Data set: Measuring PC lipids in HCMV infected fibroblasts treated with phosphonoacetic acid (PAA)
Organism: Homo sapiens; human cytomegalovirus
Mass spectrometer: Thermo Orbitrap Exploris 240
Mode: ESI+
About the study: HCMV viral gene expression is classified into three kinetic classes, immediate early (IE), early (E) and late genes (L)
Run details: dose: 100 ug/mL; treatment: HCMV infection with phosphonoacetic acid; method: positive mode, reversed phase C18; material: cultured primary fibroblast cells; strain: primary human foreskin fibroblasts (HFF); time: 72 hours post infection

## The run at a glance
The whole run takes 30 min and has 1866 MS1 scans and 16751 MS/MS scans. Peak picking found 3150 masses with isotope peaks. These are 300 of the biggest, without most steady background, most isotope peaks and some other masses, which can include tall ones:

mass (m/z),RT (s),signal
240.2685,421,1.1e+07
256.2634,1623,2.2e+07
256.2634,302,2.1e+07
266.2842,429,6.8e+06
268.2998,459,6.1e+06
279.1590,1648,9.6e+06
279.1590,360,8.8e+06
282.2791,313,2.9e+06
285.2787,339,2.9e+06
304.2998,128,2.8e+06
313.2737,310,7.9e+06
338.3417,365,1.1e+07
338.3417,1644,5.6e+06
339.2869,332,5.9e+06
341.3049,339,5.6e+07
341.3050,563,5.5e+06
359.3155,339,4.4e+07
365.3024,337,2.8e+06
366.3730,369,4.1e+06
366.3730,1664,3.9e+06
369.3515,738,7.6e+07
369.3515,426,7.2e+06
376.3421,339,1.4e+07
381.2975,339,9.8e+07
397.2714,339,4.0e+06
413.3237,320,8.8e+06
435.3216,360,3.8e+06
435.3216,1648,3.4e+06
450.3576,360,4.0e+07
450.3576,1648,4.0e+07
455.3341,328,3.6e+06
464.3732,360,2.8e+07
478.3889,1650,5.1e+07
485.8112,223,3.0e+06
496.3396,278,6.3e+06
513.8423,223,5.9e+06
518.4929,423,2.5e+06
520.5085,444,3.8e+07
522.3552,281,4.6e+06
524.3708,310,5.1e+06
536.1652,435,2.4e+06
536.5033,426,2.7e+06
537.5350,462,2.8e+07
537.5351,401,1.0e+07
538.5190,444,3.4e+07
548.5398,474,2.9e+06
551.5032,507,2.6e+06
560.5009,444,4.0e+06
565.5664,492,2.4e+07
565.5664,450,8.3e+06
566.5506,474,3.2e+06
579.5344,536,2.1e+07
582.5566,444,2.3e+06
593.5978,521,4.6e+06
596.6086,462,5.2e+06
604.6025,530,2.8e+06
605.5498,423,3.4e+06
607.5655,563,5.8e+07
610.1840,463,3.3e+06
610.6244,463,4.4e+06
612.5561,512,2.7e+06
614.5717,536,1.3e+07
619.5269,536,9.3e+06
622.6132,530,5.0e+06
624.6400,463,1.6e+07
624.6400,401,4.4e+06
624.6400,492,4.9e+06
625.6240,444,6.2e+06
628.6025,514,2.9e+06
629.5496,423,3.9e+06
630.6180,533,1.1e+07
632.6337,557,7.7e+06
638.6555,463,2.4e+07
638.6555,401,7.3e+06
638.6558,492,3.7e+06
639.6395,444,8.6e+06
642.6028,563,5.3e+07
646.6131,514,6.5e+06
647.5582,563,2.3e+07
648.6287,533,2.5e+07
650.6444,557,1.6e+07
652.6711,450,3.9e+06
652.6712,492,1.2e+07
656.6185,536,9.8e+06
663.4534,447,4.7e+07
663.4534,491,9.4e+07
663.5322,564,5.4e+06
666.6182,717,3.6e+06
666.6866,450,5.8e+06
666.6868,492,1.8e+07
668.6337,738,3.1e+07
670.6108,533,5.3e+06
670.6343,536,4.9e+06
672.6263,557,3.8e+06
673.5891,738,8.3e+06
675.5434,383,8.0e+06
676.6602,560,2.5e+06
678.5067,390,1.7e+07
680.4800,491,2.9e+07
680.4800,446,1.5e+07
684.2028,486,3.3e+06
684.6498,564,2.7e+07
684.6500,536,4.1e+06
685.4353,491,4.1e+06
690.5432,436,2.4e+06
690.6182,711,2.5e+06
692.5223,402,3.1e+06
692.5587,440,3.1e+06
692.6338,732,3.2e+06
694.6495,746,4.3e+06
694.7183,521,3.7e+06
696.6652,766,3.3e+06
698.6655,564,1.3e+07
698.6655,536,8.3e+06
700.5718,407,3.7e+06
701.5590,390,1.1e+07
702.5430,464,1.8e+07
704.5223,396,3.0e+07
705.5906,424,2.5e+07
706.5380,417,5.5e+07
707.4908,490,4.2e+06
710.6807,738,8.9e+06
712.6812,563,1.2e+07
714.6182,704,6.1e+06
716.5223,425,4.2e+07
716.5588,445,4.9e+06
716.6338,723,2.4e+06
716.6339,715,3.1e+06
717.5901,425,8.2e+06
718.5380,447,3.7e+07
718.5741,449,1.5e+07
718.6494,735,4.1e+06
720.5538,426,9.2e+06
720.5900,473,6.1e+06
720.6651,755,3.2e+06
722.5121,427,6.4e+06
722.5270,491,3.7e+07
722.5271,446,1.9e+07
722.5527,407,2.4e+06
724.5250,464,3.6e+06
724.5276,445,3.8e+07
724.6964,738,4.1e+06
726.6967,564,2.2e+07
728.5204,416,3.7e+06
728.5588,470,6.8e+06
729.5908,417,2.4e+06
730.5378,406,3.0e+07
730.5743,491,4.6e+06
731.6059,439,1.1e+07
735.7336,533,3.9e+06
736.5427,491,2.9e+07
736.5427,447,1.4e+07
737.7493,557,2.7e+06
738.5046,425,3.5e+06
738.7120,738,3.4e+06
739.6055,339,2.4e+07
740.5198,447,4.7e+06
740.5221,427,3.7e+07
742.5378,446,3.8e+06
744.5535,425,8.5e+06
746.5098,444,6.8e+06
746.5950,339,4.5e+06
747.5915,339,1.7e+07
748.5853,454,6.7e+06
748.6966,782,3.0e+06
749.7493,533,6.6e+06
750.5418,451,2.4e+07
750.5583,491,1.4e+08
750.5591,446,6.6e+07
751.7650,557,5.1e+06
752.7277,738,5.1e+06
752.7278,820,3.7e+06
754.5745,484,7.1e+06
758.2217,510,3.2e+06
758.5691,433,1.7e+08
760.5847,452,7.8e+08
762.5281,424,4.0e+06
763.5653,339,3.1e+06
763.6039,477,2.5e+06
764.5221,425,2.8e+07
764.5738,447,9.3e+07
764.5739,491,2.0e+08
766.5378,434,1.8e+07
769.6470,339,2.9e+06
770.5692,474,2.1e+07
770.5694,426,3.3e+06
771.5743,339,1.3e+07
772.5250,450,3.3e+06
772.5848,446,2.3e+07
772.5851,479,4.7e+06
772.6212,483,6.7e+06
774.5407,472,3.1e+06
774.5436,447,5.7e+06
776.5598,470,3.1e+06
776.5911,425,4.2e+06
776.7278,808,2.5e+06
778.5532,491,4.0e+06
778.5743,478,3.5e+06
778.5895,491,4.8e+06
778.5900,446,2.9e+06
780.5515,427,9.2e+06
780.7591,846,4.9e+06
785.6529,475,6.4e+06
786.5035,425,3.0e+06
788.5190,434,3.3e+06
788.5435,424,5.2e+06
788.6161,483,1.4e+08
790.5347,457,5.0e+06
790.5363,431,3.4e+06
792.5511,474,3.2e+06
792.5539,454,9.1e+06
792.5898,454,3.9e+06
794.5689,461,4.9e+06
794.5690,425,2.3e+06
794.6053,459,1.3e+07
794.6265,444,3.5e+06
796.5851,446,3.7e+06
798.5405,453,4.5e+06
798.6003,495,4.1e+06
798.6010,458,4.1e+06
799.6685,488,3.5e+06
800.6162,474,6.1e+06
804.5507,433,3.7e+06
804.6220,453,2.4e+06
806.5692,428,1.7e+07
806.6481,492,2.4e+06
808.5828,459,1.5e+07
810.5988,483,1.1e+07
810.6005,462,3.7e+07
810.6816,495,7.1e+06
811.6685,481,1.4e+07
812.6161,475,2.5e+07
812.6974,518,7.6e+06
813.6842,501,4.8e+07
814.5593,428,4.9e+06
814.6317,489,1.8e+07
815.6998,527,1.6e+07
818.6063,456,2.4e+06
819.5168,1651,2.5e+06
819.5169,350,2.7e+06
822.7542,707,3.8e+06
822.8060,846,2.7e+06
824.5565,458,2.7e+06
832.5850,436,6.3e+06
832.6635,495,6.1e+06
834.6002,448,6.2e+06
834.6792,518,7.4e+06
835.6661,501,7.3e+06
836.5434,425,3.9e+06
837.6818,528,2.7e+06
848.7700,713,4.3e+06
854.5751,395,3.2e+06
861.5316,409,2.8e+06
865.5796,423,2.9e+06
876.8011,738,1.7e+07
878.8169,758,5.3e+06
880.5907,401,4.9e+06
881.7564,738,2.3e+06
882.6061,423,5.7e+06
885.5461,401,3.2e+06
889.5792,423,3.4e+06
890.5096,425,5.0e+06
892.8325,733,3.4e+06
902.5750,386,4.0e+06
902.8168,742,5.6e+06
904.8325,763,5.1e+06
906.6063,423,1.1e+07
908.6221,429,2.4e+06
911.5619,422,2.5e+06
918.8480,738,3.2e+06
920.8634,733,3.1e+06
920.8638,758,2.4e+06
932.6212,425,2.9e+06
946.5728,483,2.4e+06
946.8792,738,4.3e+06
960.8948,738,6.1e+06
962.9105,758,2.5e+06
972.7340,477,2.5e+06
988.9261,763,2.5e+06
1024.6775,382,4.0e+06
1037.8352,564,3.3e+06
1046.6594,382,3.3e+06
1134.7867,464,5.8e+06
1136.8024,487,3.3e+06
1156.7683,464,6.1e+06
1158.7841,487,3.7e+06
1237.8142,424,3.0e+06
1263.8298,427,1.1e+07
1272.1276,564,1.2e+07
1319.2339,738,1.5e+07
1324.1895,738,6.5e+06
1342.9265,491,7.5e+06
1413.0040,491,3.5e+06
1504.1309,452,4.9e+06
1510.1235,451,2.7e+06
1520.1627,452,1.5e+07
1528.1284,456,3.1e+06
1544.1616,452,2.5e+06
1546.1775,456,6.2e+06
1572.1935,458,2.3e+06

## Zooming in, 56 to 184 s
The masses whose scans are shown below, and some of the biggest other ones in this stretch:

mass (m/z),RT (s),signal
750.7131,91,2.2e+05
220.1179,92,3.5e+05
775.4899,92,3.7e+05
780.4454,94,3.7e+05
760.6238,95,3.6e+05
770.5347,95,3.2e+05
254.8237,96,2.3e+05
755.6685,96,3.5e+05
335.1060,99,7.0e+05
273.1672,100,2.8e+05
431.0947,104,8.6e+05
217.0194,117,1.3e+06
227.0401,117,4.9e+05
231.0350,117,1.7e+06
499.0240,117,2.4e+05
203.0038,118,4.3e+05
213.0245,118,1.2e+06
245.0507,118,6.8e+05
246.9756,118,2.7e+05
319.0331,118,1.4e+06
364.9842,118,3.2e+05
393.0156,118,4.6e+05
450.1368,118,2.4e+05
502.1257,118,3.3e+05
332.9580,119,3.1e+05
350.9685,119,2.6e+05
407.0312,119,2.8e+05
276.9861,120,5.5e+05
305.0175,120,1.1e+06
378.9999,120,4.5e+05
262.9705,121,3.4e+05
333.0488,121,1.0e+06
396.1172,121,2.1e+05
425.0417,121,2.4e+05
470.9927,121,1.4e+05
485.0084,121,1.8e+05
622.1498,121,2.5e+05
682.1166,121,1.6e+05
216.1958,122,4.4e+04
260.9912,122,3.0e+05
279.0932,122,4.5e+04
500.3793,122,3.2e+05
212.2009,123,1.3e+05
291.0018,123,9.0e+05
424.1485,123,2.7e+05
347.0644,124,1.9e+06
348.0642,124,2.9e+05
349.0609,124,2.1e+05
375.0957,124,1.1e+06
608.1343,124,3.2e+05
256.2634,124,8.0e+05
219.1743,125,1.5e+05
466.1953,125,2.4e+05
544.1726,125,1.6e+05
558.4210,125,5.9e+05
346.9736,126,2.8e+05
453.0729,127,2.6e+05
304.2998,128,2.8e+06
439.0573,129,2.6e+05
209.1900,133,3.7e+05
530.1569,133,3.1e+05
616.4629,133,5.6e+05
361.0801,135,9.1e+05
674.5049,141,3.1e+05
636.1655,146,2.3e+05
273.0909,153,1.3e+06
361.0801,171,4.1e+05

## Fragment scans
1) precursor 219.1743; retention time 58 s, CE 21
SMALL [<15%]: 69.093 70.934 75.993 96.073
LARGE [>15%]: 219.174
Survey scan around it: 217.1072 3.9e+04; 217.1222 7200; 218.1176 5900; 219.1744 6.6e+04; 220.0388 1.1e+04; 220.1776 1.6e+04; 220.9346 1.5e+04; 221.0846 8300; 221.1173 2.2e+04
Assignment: Ion formula probably C15H23O+. This scan alone may not settle the call.

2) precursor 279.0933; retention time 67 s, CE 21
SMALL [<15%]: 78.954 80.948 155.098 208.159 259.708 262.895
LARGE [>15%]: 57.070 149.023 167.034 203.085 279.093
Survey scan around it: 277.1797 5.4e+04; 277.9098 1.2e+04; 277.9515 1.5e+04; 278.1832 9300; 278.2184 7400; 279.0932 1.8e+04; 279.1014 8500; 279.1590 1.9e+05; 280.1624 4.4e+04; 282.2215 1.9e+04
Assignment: Ion formula probably C18H16OP+. This spectrum alone may not be enough to confirm it. The spectrum may be mixed.

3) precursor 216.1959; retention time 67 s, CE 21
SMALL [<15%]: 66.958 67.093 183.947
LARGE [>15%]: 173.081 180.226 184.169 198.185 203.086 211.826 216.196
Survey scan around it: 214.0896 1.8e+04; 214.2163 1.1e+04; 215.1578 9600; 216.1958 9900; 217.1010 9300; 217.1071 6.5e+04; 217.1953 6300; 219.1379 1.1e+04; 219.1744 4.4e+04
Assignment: The ion is C12H26NO2+. This scan alone may not settle the call. Some main peaks are unassigned, so the spectrum may be mixed.

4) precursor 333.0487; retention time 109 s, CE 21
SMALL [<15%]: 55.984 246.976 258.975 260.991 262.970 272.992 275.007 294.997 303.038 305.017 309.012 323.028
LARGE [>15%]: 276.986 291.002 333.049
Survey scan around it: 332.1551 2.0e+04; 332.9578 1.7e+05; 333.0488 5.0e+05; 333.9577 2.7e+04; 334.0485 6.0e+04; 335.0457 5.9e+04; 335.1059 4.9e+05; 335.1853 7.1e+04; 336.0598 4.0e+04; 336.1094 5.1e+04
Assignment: Likely metal adduct ion.

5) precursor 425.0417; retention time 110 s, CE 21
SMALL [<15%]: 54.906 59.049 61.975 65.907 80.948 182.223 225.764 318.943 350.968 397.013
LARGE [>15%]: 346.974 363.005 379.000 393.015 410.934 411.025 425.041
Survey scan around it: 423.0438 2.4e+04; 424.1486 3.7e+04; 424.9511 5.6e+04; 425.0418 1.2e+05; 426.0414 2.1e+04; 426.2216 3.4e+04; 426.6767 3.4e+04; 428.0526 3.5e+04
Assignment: Losses from the precursor: CH4O to 393.015, C2H6O to 379.000.

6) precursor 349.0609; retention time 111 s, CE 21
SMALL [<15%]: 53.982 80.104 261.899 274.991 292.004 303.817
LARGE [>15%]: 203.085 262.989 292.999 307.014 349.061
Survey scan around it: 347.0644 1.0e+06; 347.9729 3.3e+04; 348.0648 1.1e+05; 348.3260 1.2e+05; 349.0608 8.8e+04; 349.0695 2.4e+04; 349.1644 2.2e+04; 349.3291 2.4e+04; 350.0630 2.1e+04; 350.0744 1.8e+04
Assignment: Losses from the precursor: C3H6 to 307.014, C4H8 to 292.999.

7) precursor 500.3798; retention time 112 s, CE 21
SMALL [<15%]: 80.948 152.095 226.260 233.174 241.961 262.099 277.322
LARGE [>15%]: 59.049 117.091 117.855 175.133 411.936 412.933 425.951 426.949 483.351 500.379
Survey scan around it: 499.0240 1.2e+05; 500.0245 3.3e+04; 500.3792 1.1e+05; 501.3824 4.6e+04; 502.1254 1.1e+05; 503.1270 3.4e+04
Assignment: Likely PPG (8), CC(O)COC(C)COC(C)COC(C)COC(C)COC(C)COC(C)COC(C)CO (C24H50O9, [M+NH4]+). This scan alone may not settle the call.
Peaks:
  500.379 C24H54NO9+ precursor
  483.351 C24H51O9+ (NH3 lost)
  233.174 C12H25O4+
  175.133 C9H19O3+
  117.091 C6H13O2+
  59.049 C3H7O+
Candidates for C24H50O9 [M+NH4]+, with the chance of each:
  PPG (8), CC(O)COC(C)COC(C)COC(C)COC(C)COC(C)COC(C)COC(C)CO 86%
  other 14%

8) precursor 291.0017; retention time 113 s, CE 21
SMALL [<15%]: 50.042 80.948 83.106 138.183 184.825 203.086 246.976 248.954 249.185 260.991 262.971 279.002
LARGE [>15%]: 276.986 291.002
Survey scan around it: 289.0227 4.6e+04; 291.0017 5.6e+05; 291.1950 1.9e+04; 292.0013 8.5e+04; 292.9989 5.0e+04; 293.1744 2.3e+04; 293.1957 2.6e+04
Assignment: Likely inorganic or metal-containing ion.

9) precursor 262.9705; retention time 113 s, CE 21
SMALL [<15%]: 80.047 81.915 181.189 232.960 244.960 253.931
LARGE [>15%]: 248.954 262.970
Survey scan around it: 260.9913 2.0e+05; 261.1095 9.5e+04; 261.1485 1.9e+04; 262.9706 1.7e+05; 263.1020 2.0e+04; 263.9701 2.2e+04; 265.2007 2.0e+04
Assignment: Likely inorganic or metal-containing ion. This scan alone may not settle the call.

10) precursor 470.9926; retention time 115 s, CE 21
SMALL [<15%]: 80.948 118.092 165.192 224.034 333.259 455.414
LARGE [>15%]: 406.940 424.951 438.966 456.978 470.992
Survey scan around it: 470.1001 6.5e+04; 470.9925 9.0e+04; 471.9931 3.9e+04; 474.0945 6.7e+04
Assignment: Likely inorganic or metal-containing ion.

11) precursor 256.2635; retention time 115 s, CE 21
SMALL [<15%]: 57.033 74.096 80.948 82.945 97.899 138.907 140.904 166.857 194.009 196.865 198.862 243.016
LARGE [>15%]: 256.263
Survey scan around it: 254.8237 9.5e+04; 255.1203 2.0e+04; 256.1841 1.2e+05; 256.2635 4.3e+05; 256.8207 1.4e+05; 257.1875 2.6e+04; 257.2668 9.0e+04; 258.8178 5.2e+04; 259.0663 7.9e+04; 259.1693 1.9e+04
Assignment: Ion formula probably C16H34NO+. Another ion of the same compound would help confirm this.

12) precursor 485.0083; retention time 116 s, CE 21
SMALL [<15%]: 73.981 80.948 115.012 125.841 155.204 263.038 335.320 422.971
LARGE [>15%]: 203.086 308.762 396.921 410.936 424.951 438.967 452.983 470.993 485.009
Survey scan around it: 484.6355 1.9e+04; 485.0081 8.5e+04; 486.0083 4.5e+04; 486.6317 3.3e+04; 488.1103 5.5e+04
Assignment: Likely inorganic or metal-containing ion.

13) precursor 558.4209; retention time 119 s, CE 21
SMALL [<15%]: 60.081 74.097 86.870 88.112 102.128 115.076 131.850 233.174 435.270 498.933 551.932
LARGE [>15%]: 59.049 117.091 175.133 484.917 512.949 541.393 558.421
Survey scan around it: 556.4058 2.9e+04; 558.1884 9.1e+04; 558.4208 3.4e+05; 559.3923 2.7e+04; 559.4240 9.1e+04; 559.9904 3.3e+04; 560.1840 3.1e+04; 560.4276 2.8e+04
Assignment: Likely PPG (9), CC(O)COC(C)COC(C)COC(C)COC(C)COC(C)COC(C)COC(C)COC(C)CO (C27H56O10, [M+NH4]+).
Peaks:
  558.421 C27H60NO10+ precursor
  541.393 C27H57O10+ (NH3 lost)
  233.174 C12H25O4+
  175.133 C9H19O3+
  117.091 C6H13O2+
  115.076 C6H11O2+
  59.049 C3H7O+
Candidates for C27H56O10 [M+NH4]+, with the chance of each:
  PPG (9), CC(O)COC(C)COC(C)COC(C)COC(C)COC(C)COC(C)COC(C)COC(C)CO 82%
  other 18%

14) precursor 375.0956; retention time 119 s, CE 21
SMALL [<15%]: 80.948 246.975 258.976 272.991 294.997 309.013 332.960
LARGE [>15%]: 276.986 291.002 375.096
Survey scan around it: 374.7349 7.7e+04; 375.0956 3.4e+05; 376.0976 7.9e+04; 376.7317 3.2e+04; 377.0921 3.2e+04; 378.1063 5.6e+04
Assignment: Tentative formulas, best first: C12H23O11S+, score 0.15.

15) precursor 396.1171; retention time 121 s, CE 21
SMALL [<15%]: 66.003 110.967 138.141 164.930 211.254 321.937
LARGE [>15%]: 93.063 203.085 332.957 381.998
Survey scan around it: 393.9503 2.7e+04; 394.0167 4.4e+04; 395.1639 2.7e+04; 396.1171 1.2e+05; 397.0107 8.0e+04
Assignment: No confident match or formula.

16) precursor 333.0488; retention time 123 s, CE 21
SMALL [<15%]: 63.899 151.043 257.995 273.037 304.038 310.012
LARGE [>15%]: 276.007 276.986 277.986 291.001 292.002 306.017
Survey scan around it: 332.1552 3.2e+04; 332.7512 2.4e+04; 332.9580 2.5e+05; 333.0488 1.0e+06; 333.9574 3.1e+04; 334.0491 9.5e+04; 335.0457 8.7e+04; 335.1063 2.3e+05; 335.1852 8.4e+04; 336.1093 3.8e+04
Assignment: Losses from the precursor: C3H6 to 291.001, C4H8 to 276.986.

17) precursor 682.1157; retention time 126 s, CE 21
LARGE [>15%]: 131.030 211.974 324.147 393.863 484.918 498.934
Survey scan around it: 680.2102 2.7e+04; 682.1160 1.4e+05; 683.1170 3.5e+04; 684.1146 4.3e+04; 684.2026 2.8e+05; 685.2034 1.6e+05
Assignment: Likely inorganic or metal-containing ion.

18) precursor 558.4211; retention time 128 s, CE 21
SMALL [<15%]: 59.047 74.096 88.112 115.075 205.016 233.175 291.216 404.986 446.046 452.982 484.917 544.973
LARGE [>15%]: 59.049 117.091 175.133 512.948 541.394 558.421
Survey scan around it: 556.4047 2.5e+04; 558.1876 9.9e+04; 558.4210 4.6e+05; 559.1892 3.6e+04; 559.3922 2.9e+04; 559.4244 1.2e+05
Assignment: The ion is C27H60NO10+.
Peaks:
  558.421 C27H60NO10+ precursor
  541.394 C27H57O10+ (NH3 lost)
  291.216 C15H31O5+
  233.175 C12H25O4+
  175.133 C9H19O3+
  117.091 C6H13O2+
  115.075 C6H11O2+
  59.049 C3H7O+

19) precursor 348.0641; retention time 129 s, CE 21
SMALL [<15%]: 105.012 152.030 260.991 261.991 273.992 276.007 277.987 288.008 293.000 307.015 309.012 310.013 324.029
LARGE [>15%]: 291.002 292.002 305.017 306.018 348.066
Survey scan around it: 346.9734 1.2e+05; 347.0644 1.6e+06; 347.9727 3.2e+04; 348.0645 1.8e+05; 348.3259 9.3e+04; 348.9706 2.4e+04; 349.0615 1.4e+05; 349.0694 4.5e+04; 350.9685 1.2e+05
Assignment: Losses from the precursor: C3H6 to 306.018, C4H8 to 292.002.

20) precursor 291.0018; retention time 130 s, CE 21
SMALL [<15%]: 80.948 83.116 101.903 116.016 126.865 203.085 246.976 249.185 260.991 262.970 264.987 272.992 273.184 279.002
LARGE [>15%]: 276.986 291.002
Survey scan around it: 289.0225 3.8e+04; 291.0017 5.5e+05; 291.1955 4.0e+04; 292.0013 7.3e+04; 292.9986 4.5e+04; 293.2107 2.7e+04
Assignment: Likely inorganic or metal-containing ion.

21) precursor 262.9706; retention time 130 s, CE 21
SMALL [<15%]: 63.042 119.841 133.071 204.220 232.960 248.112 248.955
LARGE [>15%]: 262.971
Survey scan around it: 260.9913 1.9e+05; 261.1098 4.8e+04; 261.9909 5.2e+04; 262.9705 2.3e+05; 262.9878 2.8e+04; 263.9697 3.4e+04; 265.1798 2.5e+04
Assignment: Likely inorganic or metal-containing ion. This scan alone may not settle the call.

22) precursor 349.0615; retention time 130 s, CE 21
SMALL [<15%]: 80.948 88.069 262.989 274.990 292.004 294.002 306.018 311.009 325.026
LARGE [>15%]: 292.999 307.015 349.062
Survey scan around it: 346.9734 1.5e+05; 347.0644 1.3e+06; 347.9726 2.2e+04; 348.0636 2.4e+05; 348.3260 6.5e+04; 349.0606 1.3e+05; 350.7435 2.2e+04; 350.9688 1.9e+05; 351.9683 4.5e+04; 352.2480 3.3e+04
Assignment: Losses from the precursor: C3H6 to 307.015, C4H8 to 292.999. Tentative formulas, best first: C16H15Cl2N4O+, score 0.51. If right, neutral C16H14Cl2N4O, [M+H]+. If C16H15Cl2N4O+: fragments: 307.015 C13H9Cl2N4O+, 292.999 C12H7Cl2N4O+, 292.004 C13H8Cl2N3O+, 262.989 C11H5Cl2N4+.

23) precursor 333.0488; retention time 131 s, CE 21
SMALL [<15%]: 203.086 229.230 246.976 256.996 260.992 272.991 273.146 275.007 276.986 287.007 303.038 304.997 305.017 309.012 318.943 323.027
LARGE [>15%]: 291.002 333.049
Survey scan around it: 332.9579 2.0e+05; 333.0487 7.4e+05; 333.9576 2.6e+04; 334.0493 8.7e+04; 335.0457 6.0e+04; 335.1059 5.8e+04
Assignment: Likely metal adduct ion.

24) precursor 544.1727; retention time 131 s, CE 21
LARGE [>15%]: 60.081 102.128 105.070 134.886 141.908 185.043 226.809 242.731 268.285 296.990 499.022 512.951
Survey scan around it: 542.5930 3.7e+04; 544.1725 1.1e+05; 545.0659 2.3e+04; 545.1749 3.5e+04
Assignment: No annotation.

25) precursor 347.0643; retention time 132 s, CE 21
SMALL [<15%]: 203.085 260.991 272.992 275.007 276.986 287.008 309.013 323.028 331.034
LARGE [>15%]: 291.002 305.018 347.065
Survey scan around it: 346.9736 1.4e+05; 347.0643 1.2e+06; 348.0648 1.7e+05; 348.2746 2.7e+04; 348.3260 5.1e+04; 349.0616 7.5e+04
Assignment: Losses from the precursor: C3H6 to 305.018, C4H8 to 291.002. Tentative formulas, best first: C18H20BrO2+, score 0.12; C14H20ClN2O2S2+, score 0.11.

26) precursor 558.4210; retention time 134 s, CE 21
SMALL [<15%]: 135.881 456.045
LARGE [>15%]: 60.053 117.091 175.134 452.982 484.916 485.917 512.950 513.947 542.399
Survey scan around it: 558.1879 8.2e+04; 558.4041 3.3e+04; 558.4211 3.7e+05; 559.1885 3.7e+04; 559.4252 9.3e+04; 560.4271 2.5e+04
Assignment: The ion is C27H60NO10+. Some main peaks are unassigned, so the spectrum may be mixed.

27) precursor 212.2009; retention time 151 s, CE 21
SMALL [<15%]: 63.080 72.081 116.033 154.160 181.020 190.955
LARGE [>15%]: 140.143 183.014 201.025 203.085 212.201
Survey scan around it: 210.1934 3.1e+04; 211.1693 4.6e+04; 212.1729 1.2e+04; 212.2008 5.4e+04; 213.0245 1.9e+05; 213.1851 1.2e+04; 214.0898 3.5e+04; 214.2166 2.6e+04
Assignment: Ion formula probably C13H26NO+.

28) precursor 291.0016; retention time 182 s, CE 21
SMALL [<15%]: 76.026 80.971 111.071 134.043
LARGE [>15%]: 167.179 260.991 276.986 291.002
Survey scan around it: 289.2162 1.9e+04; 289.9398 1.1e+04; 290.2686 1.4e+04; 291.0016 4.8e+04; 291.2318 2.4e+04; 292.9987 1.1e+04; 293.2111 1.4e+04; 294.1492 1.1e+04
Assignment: Losses from the precursor: CH2O to 260.991.

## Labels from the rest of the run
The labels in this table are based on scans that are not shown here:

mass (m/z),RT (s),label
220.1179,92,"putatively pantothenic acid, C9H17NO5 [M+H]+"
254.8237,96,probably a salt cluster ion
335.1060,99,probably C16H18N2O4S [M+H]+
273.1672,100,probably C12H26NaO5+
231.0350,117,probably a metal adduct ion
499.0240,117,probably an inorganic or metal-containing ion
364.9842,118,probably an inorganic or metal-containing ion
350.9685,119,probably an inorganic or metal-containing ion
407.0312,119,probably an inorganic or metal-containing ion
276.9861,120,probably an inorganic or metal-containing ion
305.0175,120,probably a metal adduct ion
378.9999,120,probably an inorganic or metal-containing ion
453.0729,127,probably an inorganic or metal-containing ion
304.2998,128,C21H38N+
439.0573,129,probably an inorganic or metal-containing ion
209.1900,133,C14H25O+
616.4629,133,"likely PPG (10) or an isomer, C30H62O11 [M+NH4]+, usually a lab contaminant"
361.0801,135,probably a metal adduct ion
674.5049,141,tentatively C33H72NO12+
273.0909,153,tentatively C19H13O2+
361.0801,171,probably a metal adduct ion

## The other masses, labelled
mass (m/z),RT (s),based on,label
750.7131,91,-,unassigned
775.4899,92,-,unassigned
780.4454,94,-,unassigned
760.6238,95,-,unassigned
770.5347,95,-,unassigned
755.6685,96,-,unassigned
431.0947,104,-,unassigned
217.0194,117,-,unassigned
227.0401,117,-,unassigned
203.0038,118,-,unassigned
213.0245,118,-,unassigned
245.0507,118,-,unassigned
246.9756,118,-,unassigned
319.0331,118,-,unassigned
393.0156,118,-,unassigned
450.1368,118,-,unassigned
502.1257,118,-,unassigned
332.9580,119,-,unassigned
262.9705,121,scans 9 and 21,probably an inorganic or metal-containing ion
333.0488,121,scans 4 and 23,probably a metal adduct ion
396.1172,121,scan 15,unassigned
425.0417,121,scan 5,unassigned
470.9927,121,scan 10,probably an inorganic or metal-containing ion
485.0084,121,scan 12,probably an inorganic or metal-containing ion
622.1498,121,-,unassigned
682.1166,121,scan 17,probably an inorganic or metal-containing ion
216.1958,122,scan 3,probably C12H26NO2+ (the spectrum may be mixed)
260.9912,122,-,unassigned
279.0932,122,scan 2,tentatively C18H16OP+ (the spectrum may be mixed)
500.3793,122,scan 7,"likely PPG (8), C24H50O9 [M+NH4]+, usually a lab contaminant"
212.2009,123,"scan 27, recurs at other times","tentatively C13H26NO+ (perhaps background, or a peak's tail)"
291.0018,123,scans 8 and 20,probably an inorganic or metal-containing ion
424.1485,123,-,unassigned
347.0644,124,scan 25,unassigned
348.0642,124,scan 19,unassigned
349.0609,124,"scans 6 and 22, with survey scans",probably an isotope peak of 347.0644
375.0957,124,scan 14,unassigned
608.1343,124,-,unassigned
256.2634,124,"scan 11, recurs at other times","tentatively C16H34NO+ (perhaps background, or a peak's tail)"
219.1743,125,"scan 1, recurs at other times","tentatively C15H23O+ (perhaps background, or a peak's tail)"
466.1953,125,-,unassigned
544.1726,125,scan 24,unassigned
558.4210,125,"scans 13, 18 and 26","likely PPG (9), C27H56O10 [M+NH4]+, usually a lab contaminant"
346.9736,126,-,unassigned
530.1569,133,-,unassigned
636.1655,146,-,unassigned